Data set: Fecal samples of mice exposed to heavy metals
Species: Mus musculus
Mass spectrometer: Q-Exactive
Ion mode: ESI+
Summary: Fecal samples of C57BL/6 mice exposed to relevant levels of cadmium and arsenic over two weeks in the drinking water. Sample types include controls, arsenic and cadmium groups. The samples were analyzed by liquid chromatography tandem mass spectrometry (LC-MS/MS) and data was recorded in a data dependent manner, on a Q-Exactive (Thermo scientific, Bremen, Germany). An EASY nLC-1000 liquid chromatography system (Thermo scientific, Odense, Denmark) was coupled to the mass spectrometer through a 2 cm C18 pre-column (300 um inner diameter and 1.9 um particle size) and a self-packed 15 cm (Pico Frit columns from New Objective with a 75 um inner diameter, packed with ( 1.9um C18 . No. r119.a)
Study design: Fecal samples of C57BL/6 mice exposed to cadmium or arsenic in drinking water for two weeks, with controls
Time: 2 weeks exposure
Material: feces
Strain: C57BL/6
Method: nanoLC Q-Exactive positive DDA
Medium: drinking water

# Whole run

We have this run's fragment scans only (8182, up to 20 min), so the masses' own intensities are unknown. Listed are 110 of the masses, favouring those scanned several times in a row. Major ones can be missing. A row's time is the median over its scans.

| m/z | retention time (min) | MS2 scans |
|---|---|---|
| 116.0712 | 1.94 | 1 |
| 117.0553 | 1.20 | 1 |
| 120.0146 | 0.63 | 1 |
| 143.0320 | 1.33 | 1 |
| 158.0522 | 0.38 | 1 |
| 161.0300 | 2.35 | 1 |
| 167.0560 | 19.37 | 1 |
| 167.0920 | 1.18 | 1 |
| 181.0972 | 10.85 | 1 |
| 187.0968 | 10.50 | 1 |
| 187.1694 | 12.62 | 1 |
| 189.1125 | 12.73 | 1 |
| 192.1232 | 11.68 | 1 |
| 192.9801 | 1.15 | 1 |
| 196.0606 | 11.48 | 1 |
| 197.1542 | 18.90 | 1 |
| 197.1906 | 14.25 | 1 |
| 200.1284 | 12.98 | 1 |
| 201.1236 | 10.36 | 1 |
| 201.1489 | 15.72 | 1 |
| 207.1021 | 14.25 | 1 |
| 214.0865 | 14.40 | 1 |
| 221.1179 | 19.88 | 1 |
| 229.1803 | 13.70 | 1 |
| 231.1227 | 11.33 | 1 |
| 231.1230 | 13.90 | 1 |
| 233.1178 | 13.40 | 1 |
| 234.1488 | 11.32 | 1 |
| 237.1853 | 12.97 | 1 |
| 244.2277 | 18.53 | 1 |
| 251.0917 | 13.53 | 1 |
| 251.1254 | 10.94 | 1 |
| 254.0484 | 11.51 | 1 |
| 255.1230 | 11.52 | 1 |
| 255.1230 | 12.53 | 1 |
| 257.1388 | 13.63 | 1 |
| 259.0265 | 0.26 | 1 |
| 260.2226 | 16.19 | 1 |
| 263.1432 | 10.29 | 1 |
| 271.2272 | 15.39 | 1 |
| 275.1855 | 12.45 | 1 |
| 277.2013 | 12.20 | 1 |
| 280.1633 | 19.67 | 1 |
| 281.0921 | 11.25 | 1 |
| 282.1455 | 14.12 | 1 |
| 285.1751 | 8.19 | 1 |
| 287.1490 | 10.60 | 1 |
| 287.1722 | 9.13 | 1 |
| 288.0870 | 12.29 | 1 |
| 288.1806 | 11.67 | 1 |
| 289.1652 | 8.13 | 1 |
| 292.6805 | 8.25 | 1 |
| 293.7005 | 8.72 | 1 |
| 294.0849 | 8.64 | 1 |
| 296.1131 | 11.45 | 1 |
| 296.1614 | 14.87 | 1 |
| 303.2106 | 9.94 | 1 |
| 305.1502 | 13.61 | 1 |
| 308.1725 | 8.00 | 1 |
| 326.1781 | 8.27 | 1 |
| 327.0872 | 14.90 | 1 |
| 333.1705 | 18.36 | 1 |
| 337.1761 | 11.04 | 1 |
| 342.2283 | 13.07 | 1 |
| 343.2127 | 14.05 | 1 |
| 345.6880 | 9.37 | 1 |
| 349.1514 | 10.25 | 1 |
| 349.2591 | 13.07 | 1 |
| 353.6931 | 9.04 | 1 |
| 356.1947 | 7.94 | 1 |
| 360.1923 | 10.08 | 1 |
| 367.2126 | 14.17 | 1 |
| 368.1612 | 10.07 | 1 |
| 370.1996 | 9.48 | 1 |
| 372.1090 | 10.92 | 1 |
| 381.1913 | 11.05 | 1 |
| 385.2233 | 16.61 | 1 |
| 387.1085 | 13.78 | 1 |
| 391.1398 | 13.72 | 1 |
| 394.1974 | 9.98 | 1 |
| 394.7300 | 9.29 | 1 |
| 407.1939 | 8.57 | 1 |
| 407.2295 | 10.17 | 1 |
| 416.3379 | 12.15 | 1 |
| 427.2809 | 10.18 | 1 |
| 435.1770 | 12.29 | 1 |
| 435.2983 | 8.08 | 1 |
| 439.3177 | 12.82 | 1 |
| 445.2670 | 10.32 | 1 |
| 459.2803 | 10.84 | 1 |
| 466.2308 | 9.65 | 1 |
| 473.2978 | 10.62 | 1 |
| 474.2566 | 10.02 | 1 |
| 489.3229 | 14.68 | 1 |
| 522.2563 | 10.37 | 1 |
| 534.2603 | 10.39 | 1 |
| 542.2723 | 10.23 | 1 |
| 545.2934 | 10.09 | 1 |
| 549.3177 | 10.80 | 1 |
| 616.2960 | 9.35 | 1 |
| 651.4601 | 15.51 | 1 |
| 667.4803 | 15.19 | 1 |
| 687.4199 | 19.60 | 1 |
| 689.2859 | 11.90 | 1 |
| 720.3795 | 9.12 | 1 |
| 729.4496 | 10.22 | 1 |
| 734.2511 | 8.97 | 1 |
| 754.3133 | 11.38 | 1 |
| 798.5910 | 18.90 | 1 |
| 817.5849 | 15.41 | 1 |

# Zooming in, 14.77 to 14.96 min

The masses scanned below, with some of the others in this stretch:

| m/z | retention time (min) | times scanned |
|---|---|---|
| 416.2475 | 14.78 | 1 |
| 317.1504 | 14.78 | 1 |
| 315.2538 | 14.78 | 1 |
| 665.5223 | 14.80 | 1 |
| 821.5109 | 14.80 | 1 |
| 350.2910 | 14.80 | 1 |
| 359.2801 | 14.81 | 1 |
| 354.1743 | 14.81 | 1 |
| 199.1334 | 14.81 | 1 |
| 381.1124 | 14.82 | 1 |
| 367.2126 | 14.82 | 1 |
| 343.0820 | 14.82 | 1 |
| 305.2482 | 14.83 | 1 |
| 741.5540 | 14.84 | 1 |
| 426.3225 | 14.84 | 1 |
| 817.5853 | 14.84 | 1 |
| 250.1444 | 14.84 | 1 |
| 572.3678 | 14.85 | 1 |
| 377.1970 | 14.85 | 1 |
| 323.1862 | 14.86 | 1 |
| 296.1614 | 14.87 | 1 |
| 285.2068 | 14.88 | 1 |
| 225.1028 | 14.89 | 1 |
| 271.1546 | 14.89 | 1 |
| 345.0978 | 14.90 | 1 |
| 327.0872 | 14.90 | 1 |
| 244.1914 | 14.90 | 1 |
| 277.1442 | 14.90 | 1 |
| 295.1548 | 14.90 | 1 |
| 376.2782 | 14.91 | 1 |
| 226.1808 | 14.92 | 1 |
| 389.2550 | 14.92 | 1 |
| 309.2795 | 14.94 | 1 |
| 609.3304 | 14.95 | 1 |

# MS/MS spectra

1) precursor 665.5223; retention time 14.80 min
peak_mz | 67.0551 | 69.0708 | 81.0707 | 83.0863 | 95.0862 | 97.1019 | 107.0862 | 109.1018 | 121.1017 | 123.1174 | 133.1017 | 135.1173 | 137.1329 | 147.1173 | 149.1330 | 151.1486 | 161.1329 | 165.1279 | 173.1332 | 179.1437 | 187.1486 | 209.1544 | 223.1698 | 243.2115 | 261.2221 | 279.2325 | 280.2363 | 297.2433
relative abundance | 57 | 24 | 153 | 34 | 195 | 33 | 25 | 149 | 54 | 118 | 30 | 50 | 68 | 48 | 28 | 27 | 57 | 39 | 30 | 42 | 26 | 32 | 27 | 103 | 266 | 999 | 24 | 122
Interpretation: Best ion formula, uncertain: C36H73O10+. Estimated probability 0.77.
Peak formulas, by exact mass: 67.0551 C5H7+ | 81.0707 C6H9+ | 95.0862 C7H11+ | 109.1018 C8H13+ | 121.1017 C9H13+ | 123.1174 C9H15+ | 135.1173 C10H15+ | 137.1329 C10H17+ | 147.1173 C11H15+ | 161.1329 C12H17+ | 179.1437 C12H19O+ | 243.2115 C18H27+ | 261.2221 C18H29O+ | 279.2325 C18H31O2+ | 297.2433 C18H33O3+

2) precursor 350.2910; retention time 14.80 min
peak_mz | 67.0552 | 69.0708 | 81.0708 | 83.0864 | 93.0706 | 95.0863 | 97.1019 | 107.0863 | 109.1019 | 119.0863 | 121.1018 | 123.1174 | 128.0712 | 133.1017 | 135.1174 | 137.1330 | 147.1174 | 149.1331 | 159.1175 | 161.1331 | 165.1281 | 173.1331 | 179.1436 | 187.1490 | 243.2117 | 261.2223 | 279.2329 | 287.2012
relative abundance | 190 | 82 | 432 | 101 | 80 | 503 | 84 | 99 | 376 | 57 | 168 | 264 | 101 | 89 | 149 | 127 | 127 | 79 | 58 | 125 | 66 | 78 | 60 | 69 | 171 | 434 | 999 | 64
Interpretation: Ion formula C18H40NO5+; adduct and structure open. Estimated probability 0.95. Class: Fatty Acyls.
Peak formulas, by exact mass: 67.0552 C5H7+ | 69.0708 C5H9+ | 81.0708 C6H9+ | 83.0864 C6H11+ | 93.0706 C7H9+ | 95.0863 C7H11+ | 97.1019 C7H13+ | 107.0863 C8H11+ | 109.1019 C8H13+ | 119.0863 C9H11+ | 121.1018 C9H13+ | 123.1174 C9H15+ | 133.1017 C10H13+ | 135.1174 C10H15+ | 137.1330 C10H17+ | 147.1174 C11H15+ | 149.1331 C11H17+ | 159.1175 C12H15+ | 161.1331 C12H17+ | 165.1281 C11H17O+ | 173.1331 C13H17+ | 179.1436 C12H19O+ | 187.1490 C14H19+ | 261.2223 C18H29O+ | 279.2329 C18H31O2+

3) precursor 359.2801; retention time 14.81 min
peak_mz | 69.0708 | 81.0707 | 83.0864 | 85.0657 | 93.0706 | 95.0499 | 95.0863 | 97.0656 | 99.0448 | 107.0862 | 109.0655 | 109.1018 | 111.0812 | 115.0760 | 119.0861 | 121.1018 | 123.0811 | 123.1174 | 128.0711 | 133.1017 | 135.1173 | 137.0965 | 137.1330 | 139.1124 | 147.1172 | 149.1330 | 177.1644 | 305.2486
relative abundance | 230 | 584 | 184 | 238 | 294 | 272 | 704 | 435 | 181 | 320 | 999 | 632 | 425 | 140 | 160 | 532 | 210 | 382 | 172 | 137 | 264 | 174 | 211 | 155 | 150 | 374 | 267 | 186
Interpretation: Likely formula C20H38O5 ([M+H]+, ion C20H39O5+). Estimated probability 0.92.
Peak formulas, by exact mass: 69.0708 C5H9+ | 81.0707 C6H9+ | 83.0864 C6H11+ | 85.0657 C5H9O+ | 93.0706 C7H9+ | 95.0499 C6H7O+ | 95.0863 C7H11+ | 97.0656 C6H9O+ | 99.0448 C5H7O2+ | 107.0862 C8H11+ | 109.0655 C7H9O+ | 109.1018 C8H13+ | 111.0812 C7H11O+ | 115.0760 C6H11O2+ | 119.0861 C9H11+ | 121.1018 C9H13+ | 123.0811 C8H11O+ | 123.1174 C9H15+ | 133.1017 C10H13+ | 135.1173 C10H15+ | 137.0965 C9H13O+ | 137.1330 C10H17+ | 139.1124 C9H15O+ | 147.1172 C11H15+ | 149.1330 C11H17+ | 177.1644 C13H21+ | 305.2486 C20H33O2+ (loss of 3 H2O)

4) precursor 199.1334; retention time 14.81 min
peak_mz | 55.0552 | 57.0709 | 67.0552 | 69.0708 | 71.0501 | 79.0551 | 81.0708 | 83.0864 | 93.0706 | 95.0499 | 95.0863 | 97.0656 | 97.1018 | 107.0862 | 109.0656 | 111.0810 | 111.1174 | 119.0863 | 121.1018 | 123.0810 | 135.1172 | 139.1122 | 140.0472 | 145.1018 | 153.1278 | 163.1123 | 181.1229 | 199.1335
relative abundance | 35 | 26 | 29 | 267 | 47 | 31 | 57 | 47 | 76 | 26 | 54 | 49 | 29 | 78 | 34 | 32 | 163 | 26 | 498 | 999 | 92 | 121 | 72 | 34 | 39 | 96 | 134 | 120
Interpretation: Likely formula C11H18O3 ([M+H]+, ion C11H19O3+). Estimated probability 0.88.
Peak formulas, by exact mass: 69.0708 C5H9+ | 71.0501 C4H7O+ | 81.0708 C6H9+ | 83.0864 C6H11+ | 93.0706 C7H9+ | 95.0863 C7H11+ | 97.0656 C6H9O+ | 107.0862 C8H11+ (loss of C3H8O3) | 111.1174 C8H15+ (loss of C3H4O3) | 121.1018 C9H13+ (loss of C2H6O3) | 123.0810 C8H11O+ (loss of C3H8O2) | 135.1172 C10H15+ (loss of CH2O2 + H2O) | 139.1122 C9H15O+ (loss of C2H4O2) | 163.1123 C11H15O+ (loss of 2 H2O) | 181.1229 C11H17O2+ (loss of H2O) | 199.1335 precursor

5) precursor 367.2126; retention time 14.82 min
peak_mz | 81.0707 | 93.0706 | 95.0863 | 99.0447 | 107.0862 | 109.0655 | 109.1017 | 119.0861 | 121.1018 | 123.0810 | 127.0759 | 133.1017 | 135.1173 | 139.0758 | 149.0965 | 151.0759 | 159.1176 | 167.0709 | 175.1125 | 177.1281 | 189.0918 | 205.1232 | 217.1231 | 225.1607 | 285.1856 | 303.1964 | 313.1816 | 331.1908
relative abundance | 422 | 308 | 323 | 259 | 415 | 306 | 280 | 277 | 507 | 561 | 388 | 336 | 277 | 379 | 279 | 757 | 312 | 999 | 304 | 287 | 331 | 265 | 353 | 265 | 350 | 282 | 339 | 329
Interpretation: Ion formula C20H31O6+; adduct and structure open. Estimated probability 0.99.
Peak formulas, by exact mass: 81.0707 C6H9+ | 93.0706 C7H9+ | 95.0863 C7H11+ | 99.0447 C5H7O2+ | 107.0862 C8H11+ | 109.0655 C7H9O+ | 109.1017 C8H13+ | 119.0861 C9H11+ | 121.1018 C9H13+ | 123.0810 C8H11O+ | 127.0759 C7H11O2+ | 133.1017 C10H13+ | 135.1173 C10H15+ | 139.0758 C8H11O2+ | 149.0965 C10H13O+ | 151.0759 C9H11O2+ | 159.1176 C12H15+ | 167.0709 C9H11O3+ | 175.1125 C12H15O+ | 177.1281 C12H17O+ | 189.0918 C12H13O2+ | 205.1232 C13H17O2+ | 217.1231 C14H17O2+ | 285.1856 C19H25O2+ | 303.1964 C19H27O3+ (loss of CH2O2 + H2O) | 313.1816 C20H25O3+ (loss of 3 H2O) | 331.1908 C20H27O4+ (loss of 2 H2O)

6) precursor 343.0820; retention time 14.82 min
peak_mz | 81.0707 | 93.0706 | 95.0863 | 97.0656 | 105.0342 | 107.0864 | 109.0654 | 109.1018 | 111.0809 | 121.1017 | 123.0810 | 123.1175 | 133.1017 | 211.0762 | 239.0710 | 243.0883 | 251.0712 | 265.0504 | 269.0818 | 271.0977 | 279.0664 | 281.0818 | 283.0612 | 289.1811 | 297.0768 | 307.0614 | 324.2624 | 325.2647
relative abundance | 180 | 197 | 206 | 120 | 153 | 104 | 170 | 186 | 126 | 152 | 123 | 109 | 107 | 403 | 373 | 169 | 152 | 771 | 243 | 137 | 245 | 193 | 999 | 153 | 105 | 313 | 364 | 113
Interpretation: Likely formula C18H14O7 ([M+H]+, ion C18H15O7+). Estimated probability 0.93.
Peak formulas, by exact mass: 81.0707 C6H9+ | 93.0706 C7H9+ | 97.0656 C6H9O+ | 105.0342 C7H5O+ | 109.0654 C7H9O+ | 211.0762 C14H11O2+ | 239.0710 C15H11O3+ | 251.0712 C16H11O3+ (loss of C2H4O4) | 265.0504 C16H9O4+ (loss of C2H6O3) | 269.0818 C16H13O4+ (loss of C2H2O3) | 271.0977 C16H15O4+ (loss of C2O3) | 279.0664 C17H11O4+ (loss of CH2O2 + H2O) | 281.0818 C17H13O4+ (loss of CH2O3) | 283.0612 C16H11O5+ (loss of C2H4O2) | 297.0768 C17H13O5+ (loss of CH2O2) | 307.0614 C18H11O5+ (loss of 2 H2O)

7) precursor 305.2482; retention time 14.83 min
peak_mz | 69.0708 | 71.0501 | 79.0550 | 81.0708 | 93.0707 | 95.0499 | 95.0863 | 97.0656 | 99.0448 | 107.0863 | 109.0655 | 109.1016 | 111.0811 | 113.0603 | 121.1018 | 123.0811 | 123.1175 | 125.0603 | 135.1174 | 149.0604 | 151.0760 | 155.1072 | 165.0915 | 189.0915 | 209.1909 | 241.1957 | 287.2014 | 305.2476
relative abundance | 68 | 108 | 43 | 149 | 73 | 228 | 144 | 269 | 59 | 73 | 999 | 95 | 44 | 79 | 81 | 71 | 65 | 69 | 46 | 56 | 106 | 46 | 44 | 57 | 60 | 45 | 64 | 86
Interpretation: Ion formula C20H33O2+; adduct and structure open. Estimated probability 0.99.
Peak formulas, by exact mass: 69.0708 C5H9+ | 71.0501 C4H7O+ | 79.0550 C6H7+ | 81.0708 C6H9+ | 93.0707 C7H9+ | 95.0499 C6H7O+ | 95.0863 C7H11+ | 97.0656 C6H9O+ | 99.0448 C5H7O2+ | 107.0863 C8H11+ | 109.0655 C7H9O+ | 109.1016 C8H13+ | 111.0811 C7H11O+ | 113.0603 C6H9O2+ | 121.1018 C9H13+ | 123.0811 C8H11O+ | 123.1175 C9H15+ | 125.0603 C7H9O2+ | 135.1174 C10H15+ | 149.0604 C9H9O2+ | 151.0760 C9H11O2+ | 155.1072 C9H15O2+ | 165.0915 C10H13O2+ | 209.1909 C14H25O+ (loss of C6H8O) | 241.1957 C18H25+ | 305.2476 precursor

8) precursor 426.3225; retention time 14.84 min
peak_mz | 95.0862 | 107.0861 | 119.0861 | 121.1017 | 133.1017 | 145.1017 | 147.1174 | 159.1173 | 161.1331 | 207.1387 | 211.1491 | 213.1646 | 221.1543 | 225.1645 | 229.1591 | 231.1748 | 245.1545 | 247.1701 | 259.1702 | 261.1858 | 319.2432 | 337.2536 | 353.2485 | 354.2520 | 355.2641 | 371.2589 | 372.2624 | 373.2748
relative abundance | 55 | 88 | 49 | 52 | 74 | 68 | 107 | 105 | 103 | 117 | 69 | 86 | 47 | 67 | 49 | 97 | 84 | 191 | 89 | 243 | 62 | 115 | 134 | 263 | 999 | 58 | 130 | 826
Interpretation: Tentative: cholic acid (C24H40O5, [M+NH4]+), CC(CCC(=O)O)C1CCC2C3C(O)CC4CC(O)CCC4(C)C3CC(O)C12C, or a close isomer. (Steroids and steroid derivatives).
Peak formulas, by exact mass: 95.0862 C7H11+ | 107.0861 C8H11+ | 119.0861 C9H11+ | 121.1017 C9H13+ | 133.1017 C10H13+ | 145.1017 C11H13+ | 147.1174 C11H15+ | 159.1173 C12H15+ | 161.1331 C12H17+ | 207.1387 C13H19O2+ | 211.1491 C16H19+ | 213.1646 C16H21+ | 225.1645 C17H21+ | 337.2536 C24H33O+ | 355.2641 C24H35O2+ | 373.2748 C24H37O3+ (loss of 2 H2O + NH3)

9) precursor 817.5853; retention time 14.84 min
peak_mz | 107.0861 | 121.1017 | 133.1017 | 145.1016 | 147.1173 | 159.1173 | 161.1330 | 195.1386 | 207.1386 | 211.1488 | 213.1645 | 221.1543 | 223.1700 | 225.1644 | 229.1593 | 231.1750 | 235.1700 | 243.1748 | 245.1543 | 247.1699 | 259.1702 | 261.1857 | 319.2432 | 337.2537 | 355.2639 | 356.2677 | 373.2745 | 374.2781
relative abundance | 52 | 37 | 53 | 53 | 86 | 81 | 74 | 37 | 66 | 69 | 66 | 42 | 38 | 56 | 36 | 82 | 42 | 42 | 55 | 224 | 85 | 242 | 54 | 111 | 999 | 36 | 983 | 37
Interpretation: Ion formula C48H81O10+; adduct and structure open. Estimated probability 1.00. Class: Steroids and steroid derivatives.
Peak formulas, by exact mass: 107.0861 C8H11+ | 133.1017 C10H13+ | 145.1016 C11H13+ | 147.1173 C11H15+ | 159.1173 C12H15+ | 161.1330 C12H17+ | 207.1386 C13H19O2+ | 211.1488 C16H19+ | 213.1645 C16H21+ | 221.1543 C14H21O2+ | 225.1644 C17H21+ | 231.1750 C16H23O+ | 235.1700 C15H23O2+ | 243.1748 C17H23O+ | 245.1543 C16H21O2+ | 247.1699 C16H23O2+ | 259.1702 C17H23O2+ | 261.1857 C17H25O2+ | 319.2432 C24H31+ | 337.2537 C24H33O+ | 355.2639 C24H35O2+ | 373.2745 C24H37O3+

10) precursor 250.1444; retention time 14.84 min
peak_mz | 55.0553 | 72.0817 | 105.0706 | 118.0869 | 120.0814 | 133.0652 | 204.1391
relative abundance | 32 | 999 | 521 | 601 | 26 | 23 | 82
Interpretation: Ion formula C14H20NO3+; adduct and structure open. Estimated probability 1.00.
Peak formulas, by exact mass: 72.0817 C4H10N+ | 105.0706 C8H9+ | 118.0869 C5H12NO2+ | 204.1391 C13H18NO+ (loss of CH2O2)

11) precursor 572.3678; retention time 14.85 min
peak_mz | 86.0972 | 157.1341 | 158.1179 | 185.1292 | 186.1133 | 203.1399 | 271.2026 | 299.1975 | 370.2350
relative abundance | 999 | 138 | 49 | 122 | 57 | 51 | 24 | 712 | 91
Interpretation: Likely formula C27H49N5O8 ([M+H]+, ion C27H50N5O8+). Estimated probability 0.97. Class: Carboxylic acids and derivatives.
Peak formulas, by exact mass: 86.0972 C5H12N+ | 157.1341 C8H17N2O+ | 158.1179 C8H16NO2+ | 185.1292 C9H17N2O2+ | 186.1133 C9H16NO3+ | 203.1399 C9H19N2O3+ | 299.1975 C15H27N2O4+ | 370.2350 C18H32N3O5+

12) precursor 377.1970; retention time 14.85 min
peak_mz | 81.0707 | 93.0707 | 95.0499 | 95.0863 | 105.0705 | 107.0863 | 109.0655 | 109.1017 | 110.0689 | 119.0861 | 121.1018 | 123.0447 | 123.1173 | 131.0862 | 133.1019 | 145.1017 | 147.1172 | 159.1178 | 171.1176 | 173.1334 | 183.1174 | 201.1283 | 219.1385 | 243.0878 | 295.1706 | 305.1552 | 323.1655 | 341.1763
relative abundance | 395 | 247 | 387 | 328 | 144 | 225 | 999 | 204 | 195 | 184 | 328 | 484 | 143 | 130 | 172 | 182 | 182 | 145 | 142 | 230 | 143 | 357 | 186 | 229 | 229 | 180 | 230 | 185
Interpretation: Ion formula C21H29O6+; adduct and structure open. Estimated probability 1.00.
Peak formulas, by exact mass: 81.0707 C6H9+ | 93.0707 C7H9+ | 95.0499 C6H7O+ | 95.0863 C7H11+ | 105.0705 C8H9+ | 107.0863 C8H11+ | 109.0655 C7H9O+ | 109.1017 C8H13+ | 119.0861 C9H11+ | 121.1018 C9H13+ | 123.0447 C7H7O2+ | 123.1173 C9H15+ | 131.0862 C10H11+ | 133.1019 C10H13+ | 145.1017 C11H13+ | 147.1172 C11H15+ | 159.1178 C12H15+ | 171.1176 C13H15+ | 173.1334 C13H17+ | 183.1174 C14H15+ | 201.1283 C14H17O+ | 219.1385 C14H19O2+ | 243.0878 C11H15O6+ | 295.1706 C20H23O2+ | 305.1552 C21H21O2+ | 323.1655 C21H23O3+ (loss of 3 H2O) | 341.1763 C21H25O4+ (loss of 2 H2O)

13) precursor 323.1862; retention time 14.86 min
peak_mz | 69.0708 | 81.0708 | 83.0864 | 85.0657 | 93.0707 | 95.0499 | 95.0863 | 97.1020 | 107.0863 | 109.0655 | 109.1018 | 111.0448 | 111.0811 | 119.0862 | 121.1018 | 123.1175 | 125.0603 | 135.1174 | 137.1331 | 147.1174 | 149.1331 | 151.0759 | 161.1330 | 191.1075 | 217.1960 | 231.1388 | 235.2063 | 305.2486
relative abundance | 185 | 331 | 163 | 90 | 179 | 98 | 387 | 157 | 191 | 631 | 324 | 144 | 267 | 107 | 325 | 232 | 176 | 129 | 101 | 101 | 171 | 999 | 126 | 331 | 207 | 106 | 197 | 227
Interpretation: Likely formula C18H26O5 ([M+H]+, ion C18H27O5+). Estimated probability 0.84.
Peak formulas, by exact mass: 69.0708 C5H9+ | 81.0708 C6H9+ | 83.0864 C6H11+ | 85.0657 C5H9O+ | 93.0707 C7H9+ | 95.0499 C6H7O+ | 95.0863 C7H11+ | 97.1020 C7H13+ | 107.0863 C8H11+ | 109.0655 C7H9O+ | 109.1018 C8H13+ | 111.0448 C6H7O2+ | 111.0811 C7H11O+ | 119.0862 C9H11+ | 121.1018 C9H13+ | 123.1175 C9H15+ | 125.0603 C7H9O2+ | 135.1174 C10H15+ | 137.1331 C10H17+ | 147.1174 C11H15+ | 149.1331 C11H17+ | 151.0759 C9H11O2+ | 161.1330 C12H17+ | 191.1075 C12H15O2+ | 217.1960 C16H25+ | 231.1388 C15H19O2+ (loss of C3H8O3) | 235.2063 C16H27O+ (loss of C2O4)

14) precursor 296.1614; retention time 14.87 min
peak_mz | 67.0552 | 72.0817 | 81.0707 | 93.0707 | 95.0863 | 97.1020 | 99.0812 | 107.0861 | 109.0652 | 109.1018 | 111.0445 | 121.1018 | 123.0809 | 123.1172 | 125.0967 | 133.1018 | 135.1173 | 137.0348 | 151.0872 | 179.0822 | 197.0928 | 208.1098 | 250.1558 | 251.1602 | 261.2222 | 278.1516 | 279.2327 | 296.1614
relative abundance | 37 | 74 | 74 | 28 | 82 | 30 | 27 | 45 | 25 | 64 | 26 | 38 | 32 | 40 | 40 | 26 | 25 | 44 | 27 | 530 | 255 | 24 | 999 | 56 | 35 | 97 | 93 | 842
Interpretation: Likely formula C14H21N3O4 ([M+H]+, ion C14H22N3O4+). Estimated probability 0.83.
Peak formulas, by exact mass: 72.0817 C4H10N+ | 81.0707 C6H9+ | 95.0863 C7H11+ | 107.0861 C8H11+ | 109.1018 C8H13+ | 137.0348 C6H5N2O2+ | 179.0822 C9H11N2O2+ | 197.0928 C9H13N2O3+ (loss of C5H9NO) | 250.1558 C13H20N3O2+ (loss of CH2O2) | 278.1516 C14H20N3O3+ (loss of H2O) | 296.1614 precursor

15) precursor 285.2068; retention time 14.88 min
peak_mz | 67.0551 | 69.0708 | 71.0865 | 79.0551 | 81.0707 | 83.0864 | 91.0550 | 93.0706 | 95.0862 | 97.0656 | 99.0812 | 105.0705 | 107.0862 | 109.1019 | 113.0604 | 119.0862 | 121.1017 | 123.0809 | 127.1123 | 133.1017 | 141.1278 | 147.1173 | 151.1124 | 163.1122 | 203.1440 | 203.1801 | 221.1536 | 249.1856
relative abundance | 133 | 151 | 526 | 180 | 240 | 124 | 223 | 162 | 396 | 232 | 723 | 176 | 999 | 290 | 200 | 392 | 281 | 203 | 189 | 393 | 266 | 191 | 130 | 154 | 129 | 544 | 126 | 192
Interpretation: Likely formula C16H28O4 ([M+H]+, ion C16H29O4+). Estimated probability 0.79.
Peak formulas, by exact mass: 67.0551 C5H7+ | 69.0708 C5H9+ | 71.0865 C5H11+ | 79.0551 C6H7+ | 81.0707 C6H9+ | 83.0864 C6H11+ | 91.0550 C7H7+ | 93.0706 C7H9+ | 95.0862 C7H11+ | 97.0656 C6H9O+ | 99.0812 C6H11O+ | 105.0705 C8H9+ | 107.0862 C8H11+ | 109.1019 C8H13+ | 113.0604 C6H9O2+ | 119.0862 C9H11+ | 121.1017 C9H13+ | 123.0809 C8H11O+ | 127.1123 C8H15O+ | 133.1017 C10H13+ | 141.1278 C9H17O+ | 147.1173 C11H15+ | 151.1124 C10H15O+ | 203.1440 C14H19O+ | 203.1801 C15H23+ | 249.1856 C16H25O2+ (loss of 2 H2O)

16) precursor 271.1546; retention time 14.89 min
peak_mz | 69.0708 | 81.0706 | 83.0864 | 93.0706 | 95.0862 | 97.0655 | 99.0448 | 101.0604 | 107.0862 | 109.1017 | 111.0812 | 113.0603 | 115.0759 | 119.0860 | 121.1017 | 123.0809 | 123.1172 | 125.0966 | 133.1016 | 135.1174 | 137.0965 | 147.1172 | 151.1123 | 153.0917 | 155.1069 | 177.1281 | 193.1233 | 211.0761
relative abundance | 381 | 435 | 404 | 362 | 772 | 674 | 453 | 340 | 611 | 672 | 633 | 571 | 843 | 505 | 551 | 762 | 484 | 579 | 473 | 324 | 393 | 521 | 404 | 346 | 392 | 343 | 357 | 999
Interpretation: Likely formula C14H22O5 ([M+H]+, ion C14H23O5+). Estimated probability 0.75.
Peak formulas, by exact mass: 69.0708 C5H9+ | 81.0706 C6H9+ | 83.0864 C6H11+ | 93.0706 C7H9+ | 95.0862 C7H11+ | 97.0655 C6H9O+ | 99.0448 C5H7O2+ | 101.0604 C5H9O2+ | 107.0862 C8H11+ | 109.1017 C8H13+ | 111.0812 C7H11O+ | 113.0603 C6H9O2+ | 115.0759 C6H11O2+ | 119.0860 C9H11+ | 121.1017 C9H13+ | 123.0809 C8H11O+ | 123.1172 C9H15+ | 125.0966 C8H13O+ | 133.1016 C10H13+ | 135.1174 C10H15+ | 137.0965 C9H13O+ | 147.1172 C11H15+ | 151.1123 C10H15O+ | 153.0917 C9H13O2+ | 155.1069 C9H15O2+ | 177.1281 C12H17O+ (loss of C2H6O4) | 193.1233 C12H17O2+ (loss of C2H6O3)

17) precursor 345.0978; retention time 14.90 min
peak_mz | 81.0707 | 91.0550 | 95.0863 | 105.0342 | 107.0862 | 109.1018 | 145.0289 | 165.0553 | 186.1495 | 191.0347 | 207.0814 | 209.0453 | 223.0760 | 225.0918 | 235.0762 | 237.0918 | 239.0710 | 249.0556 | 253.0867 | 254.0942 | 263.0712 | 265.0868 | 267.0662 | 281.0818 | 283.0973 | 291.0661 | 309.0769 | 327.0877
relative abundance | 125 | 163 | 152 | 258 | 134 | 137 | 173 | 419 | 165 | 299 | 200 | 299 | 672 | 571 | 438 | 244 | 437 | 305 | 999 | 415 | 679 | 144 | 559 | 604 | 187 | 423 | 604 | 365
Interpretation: Ion formula C18H17O7+; adduct and structure open. Estimated probability 1.00.
Peak formulas, by exact mass: 81.0707 C6H9+ | 91.0550 C7H7+ | 95.0863 C7H11+ | 105.0342 C7H5O+ | 107.0862 C8H11+ | 145.0289 C9H5O2+ | 165.0553 C9H9O3+ | 191.0347 C10H7O4+ | 207.0814 C15H11O+ | 209.0453 C10H9O5+ | 223.0760 C15H11O2+ | 225.0918 C15H13O2+ | 235.0762 C16H11O2+ | 237.0918 C16H13O2+ | 239.0710 C15H11O3+ | 249.0556 C16H9O3+ | 253.0867 C16H13O3+ (loss of C2H4O4) | 254.0942 C16H14O3+• | 263.0712 C17H11O3+ | 265.0868 C17H13O3+ (loss of CH4O4) | 267.0662 C16H11O4+ (loss of C2H6O3) | 281.0818 C17H13O4+ (loss of CH2O2 + H2O) | 283.0973 C17H15O4+ (loss of CH2O3) | 291.0661 C18H11O4+ (loss of 3 H2O) | 309.0769 C18H13O5+ (loss of 2 H2O) | 327.0877 C18H15O6+ (loss of H2O)

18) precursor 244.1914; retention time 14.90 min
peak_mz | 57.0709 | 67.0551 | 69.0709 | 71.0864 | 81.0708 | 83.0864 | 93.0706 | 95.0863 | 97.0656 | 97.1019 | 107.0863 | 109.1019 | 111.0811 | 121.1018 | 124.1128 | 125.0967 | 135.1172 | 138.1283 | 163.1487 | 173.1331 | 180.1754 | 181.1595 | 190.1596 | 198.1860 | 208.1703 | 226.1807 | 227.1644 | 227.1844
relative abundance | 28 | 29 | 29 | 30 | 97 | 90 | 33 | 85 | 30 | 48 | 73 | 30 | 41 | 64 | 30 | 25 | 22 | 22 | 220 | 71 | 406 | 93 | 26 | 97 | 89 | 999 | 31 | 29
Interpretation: Likely formula C13H25NO3 ([M+H]+, ion C13H26NO3+). Estimated probability 0.99. Class: Fatty Acyls.
Ranked candidates for C13H25NO3 [M+H]+: 0.21 13-amino-13-oxotridecanoic acid, NC(=O)CCCCCCCCCCCC(=O)O (in silico) | 0.79 something else
Peak formulas, by exact mass: 81.0708 C6H9+ | 83.0864 C6H11+ | 95.0863 C7H11+ | 97.1019 C7H13+ | 107.0863 C8H11+ | 111.0811 C7H11O+ | 121.1018 C9H13+ | 163.1487 C12H19+ | 173.1331 C13H17+ | 180.1754 C12H22N+ (loss of CH2O2 + H2O) | 181.1595 C12H21O+ (loss of CH5NO2) | 198.1860 C12H24NO+ (loss of CH2O2) | 208.1703 C13H22NO+ (loss of 2 H2O) | 226.1807 C13H24NO2+ (loss of H2O)

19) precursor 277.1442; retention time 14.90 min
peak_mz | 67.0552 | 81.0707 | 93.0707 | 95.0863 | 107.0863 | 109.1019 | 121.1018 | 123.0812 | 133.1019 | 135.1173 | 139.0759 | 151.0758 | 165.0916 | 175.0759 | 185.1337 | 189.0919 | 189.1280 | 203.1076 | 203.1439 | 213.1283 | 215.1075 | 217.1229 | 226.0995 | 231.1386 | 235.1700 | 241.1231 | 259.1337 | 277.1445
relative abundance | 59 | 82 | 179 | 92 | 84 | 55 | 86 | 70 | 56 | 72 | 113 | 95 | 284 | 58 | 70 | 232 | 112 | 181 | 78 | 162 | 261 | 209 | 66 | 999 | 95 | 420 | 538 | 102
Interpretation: Ion formula C16H21O4+; adduct and structure open. Estimated probability 1.00.
Peak formulas, by exact mass: 67.0552 C5H7+ | 81.0707 C6H9+ | 93.0707 C7H9+ | 95.0863 C7H11+ | 107.0863 C8H11+ | 109.1019 C8H13+ | 121.1018 C9H13+ | 123.0812 C8H11O+ | 133.1019 C10H13+ | 135.1173 C10H15+ | 139.0759 C8H11O2+ | 151.0758 C9H11O2+ | 165.0916 C10H13O2+ | 175.0759 C11H11O2+ | 185.1337 C14H17+ (loss of C2H4O4) | 189.0919 C12H13O2+ (loss of C4H8O2) | 189.1280 C13H17O+ (loss of C3H4O3) | 203.1076 C13H15O2+ (loss of C3H6O2) | 203.1439 C14H19O+ (loss of C2H2O3) | 213.1283 C15H17O+ (loss of CH2O2 + H2O) | 215.1075 C14H15O2+ (loss of C2H6O2) | 217.1229 C14H17O2+ (loss of C2H4O2) | 231.1386 C15H19O2+ (loss of CH2O2) | 241.1231 C16H17O2+ (loss of 2 H2O) | 259.1337 C16H19O3+ (loss of H2O) | 277.1445 precursor

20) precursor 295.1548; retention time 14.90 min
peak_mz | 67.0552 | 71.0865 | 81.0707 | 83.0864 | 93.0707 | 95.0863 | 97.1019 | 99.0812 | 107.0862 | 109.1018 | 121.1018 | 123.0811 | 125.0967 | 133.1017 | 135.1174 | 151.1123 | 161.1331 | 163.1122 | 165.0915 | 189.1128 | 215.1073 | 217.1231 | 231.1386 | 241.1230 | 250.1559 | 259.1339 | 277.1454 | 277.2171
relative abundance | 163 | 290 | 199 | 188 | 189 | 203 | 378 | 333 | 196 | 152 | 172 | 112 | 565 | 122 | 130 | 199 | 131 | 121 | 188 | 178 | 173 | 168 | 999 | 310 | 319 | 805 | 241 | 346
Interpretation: Likely formula C16H22O5 ([M+H]+, ion C16H23O5+). Estimated probability 0.85.
Peak formulas, by exact mass: 67.0552 C5H7+ | 71.0865 C5H11+ | 81.0707 C6H9+ | 83.0864 C6H11+ | 93.0707 C7H9+ | 95.0863 C7H11+ | 97.1019 C7H13+ | 99.0812 C6H11O+ | 107.0862 C8H11+ | 109.1018 C8H13+ | 121.1018 C9H13+ | 123.0811 C8H11O+ | 125.0967 C8H13O+ | 133.1017 C10H13+ | 135.1174 C10H15+ | 151.1123 C10H15O+ | 161.1331 C12H17+ | 163.1122 C11H15O+ | 165.0915 C10H13O2+ | 189.1128 C9H17O4+ | 215.1073 C14H15O2+ | 217.1231 C14H17O2+ (loss of C2H6O3) | 231.1386 C15H19O2+ (loss of CH2O2 + H2O) | 241.1230 C16H17O2+ (loss of 3 H2O) | 259.1339 C16H19O3+ (loss of 2 H2O) | 277.1454 C16H21O4+ (loss of H2O)

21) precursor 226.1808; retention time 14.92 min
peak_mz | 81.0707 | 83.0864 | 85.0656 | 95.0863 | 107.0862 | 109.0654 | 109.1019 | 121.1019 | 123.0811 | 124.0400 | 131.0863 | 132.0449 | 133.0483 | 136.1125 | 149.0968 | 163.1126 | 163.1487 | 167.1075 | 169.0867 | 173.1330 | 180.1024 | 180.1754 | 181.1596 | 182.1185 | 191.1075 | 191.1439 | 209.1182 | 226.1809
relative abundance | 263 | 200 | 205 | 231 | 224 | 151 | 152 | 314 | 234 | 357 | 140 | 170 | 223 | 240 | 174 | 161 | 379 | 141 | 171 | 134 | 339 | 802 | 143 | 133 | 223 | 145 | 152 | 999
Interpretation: Elutes with scan 18, and together they fit one molecule, C13H25NO3, as [M+H]+ there and [M+H-H2O]+ here. That would make the ion C13H24NO2+.
Peak formulas, by exact mass: 81.0707 C6H9+ | 83.0864 C6H11+ | 85.0656 C5H9O+ | 95.0863 C7H11+ | 107.0862 C8H11+ | 109.0654 C7H9O+ | 109.1019 C8H13+ | 121.1019 C9H13+ | 123.0811 C8H11O+ | 131.0863 C10H11+ | 136.1125 C9H14N+ (loss of C4H10O2) | 149.0968 C10H13O+ | 163.1126 C11H15O+ | 163.1487 C12H19+ (loss of CH5NO2) | 167.1075 C10H15O2+ (loss of C3H9N) | 173.1330 C13H17+ (loss of 2 H2O + NH3) | 180.1754 C12H22N+ (loss of CH2O2) | 181.1596 C12H21O+ (loss of CH3NO) | 182.1185 C10H16NO2+ (loss of C3H8) | 191.1439 C13H19O+ (loss of H2O + NH3) | 226.1809 precursor

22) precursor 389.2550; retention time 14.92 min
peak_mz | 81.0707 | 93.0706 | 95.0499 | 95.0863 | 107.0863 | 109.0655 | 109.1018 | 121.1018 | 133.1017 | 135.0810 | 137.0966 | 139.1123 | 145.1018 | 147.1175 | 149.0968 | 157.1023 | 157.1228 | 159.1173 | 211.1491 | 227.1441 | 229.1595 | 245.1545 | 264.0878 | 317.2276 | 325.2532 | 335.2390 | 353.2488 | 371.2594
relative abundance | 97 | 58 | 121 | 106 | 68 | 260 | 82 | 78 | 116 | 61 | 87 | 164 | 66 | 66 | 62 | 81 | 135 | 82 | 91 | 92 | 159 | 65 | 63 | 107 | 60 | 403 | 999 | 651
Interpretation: Low-mass fragments fit 159.1173 C12H15+, 157.1023 C12H13+, 149.0968 C10H13O+, 147.1175 C11H15+, 145.1018 C11H13+, 135.0810 C9H11O+, 133.1017 C10H13+, 121.1018 C9H13+, 109.1018 C8H13+, 109.0655 C7H9O+, 107.0863 C8H11+, 95.0863 C7H11+, 95.0499 C6H7O+, 93.0706 C7H9+, 81.0707 C6H9+.

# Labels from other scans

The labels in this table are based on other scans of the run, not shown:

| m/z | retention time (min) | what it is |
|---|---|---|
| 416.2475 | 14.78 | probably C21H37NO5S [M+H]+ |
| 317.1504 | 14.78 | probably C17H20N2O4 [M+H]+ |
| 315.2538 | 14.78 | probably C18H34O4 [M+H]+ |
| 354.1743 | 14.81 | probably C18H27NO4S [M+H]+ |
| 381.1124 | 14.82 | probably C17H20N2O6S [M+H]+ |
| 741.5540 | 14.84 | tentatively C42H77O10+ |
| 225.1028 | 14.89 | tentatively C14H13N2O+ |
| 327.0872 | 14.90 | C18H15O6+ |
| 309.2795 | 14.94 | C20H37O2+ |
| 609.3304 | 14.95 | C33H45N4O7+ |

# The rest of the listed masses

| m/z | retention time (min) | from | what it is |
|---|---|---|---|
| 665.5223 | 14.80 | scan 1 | tentatively C36H73O10+ |
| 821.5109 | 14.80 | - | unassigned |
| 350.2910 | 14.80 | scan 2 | C18H40NO5+ |
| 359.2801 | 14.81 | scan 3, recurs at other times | probably C20H38O5 [M+H]+ (perhaps background, or a peak's tail) |
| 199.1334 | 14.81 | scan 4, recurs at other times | probably C11H18O3 [M+H]+ (perhaps background, or a peak's tail) |
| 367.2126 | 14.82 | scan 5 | C20H31O6+ |
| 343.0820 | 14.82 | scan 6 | probably C18H14O7 [M+H]+ |
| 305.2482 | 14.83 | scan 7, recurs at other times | C20H33O2+ (perhaps background, or a peak's tail) |
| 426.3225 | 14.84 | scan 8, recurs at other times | tentatively cholic acid or an isomer, C24H40O5 [M+NH4]+ (perhaps background, or a peak's tail) |
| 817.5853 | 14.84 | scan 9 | C48H81O10+ |
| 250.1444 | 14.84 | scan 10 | C14H20NO3+ |
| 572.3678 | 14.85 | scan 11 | probably C27H49N5O8 [M+H]+ |
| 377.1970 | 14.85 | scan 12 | C21H29O6+ |
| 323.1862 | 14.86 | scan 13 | probably C18H26O5 [M+H]+ |
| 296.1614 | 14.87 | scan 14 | probably C14H21N3O4 [M+H]+ |
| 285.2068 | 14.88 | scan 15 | probably C16H28O4 [M+H]+ |
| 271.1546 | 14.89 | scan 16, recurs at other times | probably C14H22O5 [M+H]+ (perhaps background, or a peak's tail) |
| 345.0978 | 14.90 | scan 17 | C18H17O7+ |
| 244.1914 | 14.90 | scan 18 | probably C13H25NO3 [M+H]+ |
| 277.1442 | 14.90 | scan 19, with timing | probably [M+H-H2O]+ of the molecule that gives 295.1548 (C16H22O5) |
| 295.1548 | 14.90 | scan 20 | probably C16H22O5 [M+H]+ |
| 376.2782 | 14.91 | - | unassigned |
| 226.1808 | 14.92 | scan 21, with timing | probably [M+H-H2O]+ of the molecule that gives 244.1914 (C13H25NO3) |
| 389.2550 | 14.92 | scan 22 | unassigned |

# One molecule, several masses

- At 14.90 min, 2 masses probably come from one molecule, C13H25NO3: 244.1914 [M+H]+ and 226.1808 [M+H-H2O]+.
- At 14.90 min, 2 masses probably come from one molecule, C16H22O5: 295.1548 [M+H]+ and 277.1442 [M+H-H2O]+.